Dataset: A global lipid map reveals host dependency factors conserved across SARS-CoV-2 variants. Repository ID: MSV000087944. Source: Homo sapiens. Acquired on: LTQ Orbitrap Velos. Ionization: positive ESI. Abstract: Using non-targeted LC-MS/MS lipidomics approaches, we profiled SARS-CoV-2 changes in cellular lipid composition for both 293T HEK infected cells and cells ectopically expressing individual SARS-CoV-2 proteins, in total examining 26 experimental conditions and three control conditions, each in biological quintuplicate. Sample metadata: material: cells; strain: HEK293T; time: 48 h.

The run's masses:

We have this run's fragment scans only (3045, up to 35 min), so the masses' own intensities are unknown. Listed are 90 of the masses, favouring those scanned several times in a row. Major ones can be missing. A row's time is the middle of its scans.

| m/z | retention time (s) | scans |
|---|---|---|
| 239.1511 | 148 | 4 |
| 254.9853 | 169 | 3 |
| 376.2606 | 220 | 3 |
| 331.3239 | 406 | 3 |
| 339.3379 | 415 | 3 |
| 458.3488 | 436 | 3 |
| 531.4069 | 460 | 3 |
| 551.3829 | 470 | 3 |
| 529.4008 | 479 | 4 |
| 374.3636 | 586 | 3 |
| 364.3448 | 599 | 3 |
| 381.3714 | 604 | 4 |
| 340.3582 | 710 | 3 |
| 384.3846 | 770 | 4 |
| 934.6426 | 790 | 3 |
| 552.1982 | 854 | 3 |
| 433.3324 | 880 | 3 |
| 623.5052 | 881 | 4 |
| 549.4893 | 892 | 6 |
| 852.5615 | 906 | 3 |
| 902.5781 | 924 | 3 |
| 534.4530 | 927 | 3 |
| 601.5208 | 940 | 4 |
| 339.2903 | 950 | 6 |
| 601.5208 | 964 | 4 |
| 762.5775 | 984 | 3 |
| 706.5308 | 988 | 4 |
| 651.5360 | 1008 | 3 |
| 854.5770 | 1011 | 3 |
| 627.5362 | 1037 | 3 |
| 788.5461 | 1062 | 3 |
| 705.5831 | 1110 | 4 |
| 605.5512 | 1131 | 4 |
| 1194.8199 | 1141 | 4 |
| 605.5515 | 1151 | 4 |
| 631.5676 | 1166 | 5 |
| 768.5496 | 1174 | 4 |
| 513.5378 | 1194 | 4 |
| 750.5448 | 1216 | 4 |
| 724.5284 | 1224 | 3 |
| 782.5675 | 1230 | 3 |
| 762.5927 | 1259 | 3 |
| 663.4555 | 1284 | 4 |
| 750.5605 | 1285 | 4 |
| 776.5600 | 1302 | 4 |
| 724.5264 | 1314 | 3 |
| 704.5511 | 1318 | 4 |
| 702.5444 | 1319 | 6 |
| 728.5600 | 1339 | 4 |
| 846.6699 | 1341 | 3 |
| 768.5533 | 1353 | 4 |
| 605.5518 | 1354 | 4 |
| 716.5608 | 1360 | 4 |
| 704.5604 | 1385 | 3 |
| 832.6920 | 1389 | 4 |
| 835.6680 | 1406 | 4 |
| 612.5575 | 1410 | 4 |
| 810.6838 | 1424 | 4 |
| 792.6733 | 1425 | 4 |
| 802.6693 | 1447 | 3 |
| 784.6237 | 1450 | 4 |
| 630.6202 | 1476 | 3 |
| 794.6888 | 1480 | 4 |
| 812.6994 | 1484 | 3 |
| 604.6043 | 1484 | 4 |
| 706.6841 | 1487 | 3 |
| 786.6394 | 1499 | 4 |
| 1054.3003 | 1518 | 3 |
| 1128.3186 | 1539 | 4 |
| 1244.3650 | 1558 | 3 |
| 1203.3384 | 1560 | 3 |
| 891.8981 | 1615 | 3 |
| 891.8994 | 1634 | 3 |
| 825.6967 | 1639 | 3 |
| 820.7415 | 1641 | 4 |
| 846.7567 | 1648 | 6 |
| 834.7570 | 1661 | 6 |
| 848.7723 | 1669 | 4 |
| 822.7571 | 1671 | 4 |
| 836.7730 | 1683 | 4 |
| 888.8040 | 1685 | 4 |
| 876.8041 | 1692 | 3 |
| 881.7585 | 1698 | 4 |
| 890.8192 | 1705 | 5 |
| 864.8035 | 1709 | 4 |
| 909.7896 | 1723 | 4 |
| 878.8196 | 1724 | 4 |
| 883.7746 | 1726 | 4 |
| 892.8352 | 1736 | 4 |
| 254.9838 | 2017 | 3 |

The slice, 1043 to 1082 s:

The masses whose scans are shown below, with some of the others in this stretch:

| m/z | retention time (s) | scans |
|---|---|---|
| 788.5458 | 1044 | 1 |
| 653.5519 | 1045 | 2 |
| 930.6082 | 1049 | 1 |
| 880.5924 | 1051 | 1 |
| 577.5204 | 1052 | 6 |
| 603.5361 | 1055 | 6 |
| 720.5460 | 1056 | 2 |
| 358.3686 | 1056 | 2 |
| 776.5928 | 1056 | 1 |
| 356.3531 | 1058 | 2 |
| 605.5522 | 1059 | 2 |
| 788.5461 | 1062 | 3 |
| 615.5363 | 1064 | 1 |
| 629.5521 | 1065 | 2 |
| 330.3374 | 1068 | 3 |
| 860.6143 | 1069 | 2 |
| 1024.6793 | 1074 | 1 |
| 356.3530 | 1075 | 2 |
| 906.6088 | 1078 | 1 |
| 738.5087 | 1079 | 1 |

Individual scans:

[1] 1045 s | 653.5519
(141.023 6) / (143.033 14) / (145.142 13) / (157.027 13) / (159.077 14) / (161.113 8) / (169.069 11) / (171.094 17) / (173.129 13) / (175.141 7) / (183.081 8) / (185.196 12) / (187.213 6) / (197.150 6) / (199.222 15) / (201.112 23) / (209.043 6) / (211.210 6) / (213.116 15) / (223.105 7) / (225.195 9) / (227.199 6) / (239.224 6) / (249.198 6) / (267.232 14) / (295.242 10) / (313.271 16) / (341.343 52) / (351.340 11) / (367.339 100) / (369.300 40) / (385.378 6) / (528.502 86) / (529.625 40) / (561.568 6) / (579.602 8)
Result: Best ion formula, uncertain: C43H73O4+.

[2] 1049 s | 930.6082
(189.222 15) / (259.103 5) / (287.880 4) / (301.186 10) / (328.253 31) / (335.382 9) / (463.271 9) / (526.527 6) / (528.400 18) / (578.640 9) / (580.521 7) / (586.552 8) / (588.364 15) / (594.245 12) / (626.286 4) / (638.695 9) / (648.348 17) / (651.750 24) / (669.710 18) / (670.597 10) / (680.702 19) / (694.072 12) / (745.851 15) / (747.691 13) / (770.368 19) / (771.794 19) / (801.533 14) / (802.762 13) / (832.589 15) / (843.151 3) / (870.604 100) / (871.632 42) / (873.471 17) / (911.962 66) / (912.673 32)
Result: Best ion formula, uncertain: C49H89NO13P+.

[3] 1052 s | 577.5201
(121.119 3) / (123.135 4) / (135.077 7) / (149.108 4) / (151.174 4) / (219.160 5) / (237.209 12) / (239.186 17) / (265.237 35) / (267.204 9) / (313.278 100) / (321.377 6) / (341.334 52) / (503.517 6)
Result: Best ion formula, uncertain: C37H69O4+. Some main peaks are unassigned, so the spectrum may be mixed.

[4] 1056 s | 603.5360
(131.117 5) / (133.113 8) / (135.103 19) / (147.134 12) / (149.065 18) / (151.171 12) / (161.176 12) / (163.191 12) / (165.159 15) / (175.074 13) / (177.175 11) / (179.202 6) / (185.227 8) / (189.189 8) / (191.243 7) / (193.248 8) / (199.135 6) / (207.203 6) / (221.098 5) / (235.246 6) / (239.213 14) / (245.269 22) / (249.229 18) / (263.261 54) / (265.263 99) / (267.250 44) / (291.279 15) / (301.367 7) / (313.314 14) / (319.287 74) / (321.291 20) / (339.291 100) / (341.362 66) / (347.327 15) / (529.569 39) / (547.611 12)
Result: Best ion formula, uncertain: C39H71O4+. Some main peaks are unassigned, so the spectrum may be mixed.

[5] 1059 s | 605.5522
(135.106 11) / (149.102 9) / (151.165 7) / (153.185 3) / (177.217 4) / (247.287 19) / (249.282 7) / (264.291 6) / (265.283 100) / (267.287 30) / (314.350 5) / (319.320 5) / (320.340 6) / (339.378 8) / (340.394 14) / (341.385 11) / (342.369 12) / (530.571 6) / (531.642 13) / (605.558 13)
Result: Best ion formula, uncertain: C39H73O4+. A better scan would help confirm this. Some main peaks are unassigned, so the spectrum may be mixed.

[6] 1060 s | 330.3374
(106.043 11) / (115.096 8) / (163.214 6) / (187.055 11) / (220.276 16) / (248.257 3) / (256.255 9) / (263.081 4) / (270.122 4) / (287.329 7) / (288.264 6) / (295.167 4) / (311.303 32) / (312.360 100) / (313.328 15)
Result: Best ion formula, uncertain: C20H44NO2+. Some main peaks are unassigned, so the spectrum may be mixed.

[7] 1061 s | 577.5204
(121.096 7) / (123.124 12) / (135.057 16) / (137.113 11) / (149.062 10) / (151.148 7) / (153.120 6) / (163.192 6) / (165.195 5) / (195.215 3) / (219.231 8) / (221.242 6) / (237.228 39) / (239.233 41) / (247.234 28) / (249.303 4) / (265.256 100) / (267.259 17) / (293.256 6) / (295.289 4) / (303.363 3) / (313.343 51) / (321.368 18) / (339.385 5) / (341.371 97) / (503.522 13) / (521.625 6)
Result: Best ion formula, uncertain: C37H69O4+. Some main peaks are unassigned, so the spectrum may be mixed.

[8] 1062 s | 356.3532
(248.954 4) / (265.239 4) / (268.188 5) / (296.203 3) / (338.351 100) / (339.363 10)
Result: Composition C22H46NO2+; not identified further. Some main peaks are unassigned, so the spectrum may be mixed.

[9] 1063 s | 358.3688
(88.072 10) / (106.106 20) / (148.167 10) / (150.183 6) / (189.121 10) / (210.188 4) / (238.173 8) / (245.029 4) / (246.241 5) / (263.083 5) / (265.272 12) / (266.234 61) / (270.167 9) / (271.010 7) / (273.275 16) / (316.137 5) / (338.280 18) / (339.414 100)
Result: Best ion formula, uncertain: C22H48NO2+.

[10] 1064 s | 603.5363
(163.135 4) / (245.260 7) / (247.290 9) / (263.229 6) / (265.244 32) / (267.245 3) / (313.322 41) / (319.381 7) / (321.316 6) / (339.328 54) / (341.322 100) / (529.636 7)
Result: Best ion formula, uncertain: C39H71O4+.
Fragment ions:
341.322: C25H41+
339.328: C22H43O2+
321.316: C22H41O+

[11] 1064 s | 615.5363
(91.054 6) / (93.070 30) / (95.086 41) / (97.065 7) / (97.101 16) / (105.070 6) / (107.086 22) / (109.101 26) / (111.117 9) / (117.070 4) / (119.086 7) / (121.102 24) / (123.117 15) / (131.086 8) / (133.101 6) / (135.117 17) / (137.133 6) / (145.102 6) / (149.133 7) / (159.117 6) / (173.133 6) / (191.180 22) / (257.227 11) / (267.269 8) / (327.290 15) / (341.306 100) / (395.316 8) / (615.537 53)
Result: Best ion formula, uncertain: C40H71O4+.
Fragment ions:
615.537: precursor
395.316: C24H43O4+
341.306: C21H41O3+
327.290: C20H39O3+
267.269: C18H35O+
257.227: C19H29+
191.180: C14H23+
173.133: C13H17+
159.117: C12H15+
149.133: C11H17+
145.102: C11H13+
137.133: C10H17+
135.117: C10H15+
133.101: C10H13+
131.086: C10H11+
123.117: C9H15+
121.102: C9H13+
119.086: C9H11+
111.117: C8H15+
109.101: C8H13+
107.086: C8H11+
105.070: C8H9+
97.101: C7H13+
97.065: C6H9O+
95.086: C7H11+
93.070: C7H9+
91.054: C7H7+

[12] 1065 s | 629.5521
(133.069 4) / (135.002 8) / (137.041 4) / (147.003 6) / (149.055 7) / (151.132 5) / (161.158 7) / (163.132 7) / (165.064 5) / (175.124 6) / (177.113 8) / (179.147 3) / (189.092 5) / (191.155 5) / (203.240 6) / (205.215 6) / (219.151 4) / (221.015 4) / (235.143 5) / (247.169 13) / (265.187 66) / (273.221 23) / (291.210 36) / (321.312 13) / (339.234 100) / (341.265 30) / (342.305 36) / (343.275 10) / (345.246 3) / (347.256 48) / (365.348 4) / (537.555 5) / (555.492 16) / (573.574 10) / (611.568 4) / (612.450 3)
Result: Composition C41H73O4+; not identified further. A better scan would help confirm this.

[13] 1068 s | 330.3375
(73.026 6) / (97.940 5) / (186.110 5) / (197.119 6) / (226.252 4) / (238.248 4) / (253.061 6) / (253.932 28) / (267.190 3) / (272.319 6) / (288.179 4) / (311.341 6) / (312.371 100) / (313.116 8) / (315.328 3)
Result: Best ion formula, uncertain: C20H44NO2+. Some main peaks are unassigned, so the spectrum may be mixed.

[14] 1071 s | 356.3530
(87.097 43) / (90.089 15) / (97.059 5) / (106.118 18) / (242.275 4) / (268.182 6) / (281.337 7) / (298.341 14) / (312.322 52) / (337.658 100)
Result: Best ion formula, uncertain: C22H46NO2+. Some main peaks are unassigned, so the spectrum may be mixed.

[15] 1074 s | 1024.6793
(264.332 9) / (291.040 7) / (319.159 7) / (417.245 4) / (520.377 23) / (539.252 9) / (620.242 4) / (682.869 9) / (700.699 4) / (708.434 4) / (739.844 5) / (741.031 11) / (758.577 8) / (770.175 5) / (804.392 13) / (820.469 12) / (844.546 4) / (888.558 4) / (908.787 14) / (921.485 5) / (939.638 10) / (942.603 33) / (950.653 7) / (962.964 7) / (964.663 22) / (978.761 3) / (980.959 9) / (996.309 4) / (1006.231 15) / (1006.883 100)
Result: Best ion formula, uncertain: C52H98NO18+. A better scan would help confirm this. Some main peaks are unassigned, so the spectrum may be mixed.

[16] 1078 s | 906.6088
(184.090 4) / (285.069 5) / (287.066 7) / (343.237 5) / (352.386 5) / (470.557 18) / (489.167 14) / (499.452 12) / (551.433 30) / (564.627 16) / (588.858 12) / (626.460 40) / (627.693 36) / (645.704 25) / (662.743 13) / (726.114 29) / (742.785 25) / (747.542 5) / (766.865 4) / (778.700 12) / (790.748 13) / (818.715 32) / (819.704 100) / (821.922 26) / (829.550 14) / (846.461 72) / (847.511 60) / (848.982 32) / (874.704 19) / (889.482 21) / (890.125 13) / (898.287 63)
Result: Best ion formula, uncertain: C47H89NO13P+. Some main peaks are unassigned, so the spectrum may be mixed.

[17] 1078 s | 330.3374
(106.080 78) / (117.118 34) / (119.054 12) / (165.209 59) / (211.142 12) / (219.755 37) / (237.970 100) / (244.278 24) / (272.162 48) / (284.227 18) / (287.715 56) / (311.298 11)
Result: Best ion formula, uncertain: C20H44NO2+. Some main peaks are unassigned, so the spectrum may be mixed.

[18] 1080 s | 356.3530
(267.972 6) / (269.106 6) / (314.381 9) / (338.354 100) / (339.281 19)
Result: Composition C22H46NO2+; not identified further. Some main peaks are unassigned, so the spectrum may be mixed.

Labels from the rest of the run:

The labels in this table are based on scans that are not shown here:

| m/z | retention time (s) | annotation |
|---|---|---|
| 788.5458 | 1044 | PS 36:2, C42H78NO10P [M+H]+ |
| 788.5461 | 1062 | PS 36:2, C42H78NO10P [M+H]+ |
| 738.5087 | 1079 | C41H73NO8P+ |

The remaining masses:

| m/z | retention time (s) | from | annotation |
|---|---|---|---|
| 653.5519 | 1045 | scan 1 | tentatively C43H73O4+ |
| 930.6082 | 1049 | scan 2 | tentatively C49H89NO13P+ |
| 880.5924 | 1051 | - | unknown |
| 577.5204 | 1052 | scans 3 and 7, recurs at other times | tentatively C37H69O4+ (the spectrum may be mixed) (perhaps background, or a peak's tail) |
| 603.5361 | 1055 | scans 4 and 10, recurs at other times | tentatively C39H71O4+ (the spectrum may be mixed) (perhaps background, or a peak's tail) |
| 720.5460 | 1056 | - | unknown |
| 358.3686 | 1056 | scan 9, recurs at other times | tentatively C22H48NO2+ (perhaps background, or a peak's tail) |
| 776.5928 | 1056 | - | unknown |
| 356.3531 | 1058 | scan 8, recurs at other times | probably C22H46NO2+ (the spectrum may be mixed) (perhaps background, or a peak's tail) |
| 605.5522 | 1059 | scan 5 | tentatively C39H73O4+ (the spectrum may be mixed) |
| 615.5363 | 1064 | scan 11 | tentatively C40H71O4+ |
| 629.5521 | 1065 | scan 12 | probably C41H73O4+ |
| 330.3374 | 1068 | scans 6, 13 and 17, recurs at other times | tentatively C20H44NO2+ (the spectrum may be mixed) (perhaps background, or a peak's tail) |
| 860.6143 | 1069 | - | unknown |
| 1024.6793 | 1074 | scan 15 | tentatively C52H98NO18+ (the spectrum may be mixed) |
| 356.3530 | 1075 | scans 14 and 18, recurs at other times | tentatively C22H46NO2+ (the spectrum may be mixed) (perhaps background, or a peak's tail) |
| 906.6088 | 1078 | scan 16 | tentatively C47H89NO13P+ (the spectrum may be mixed) |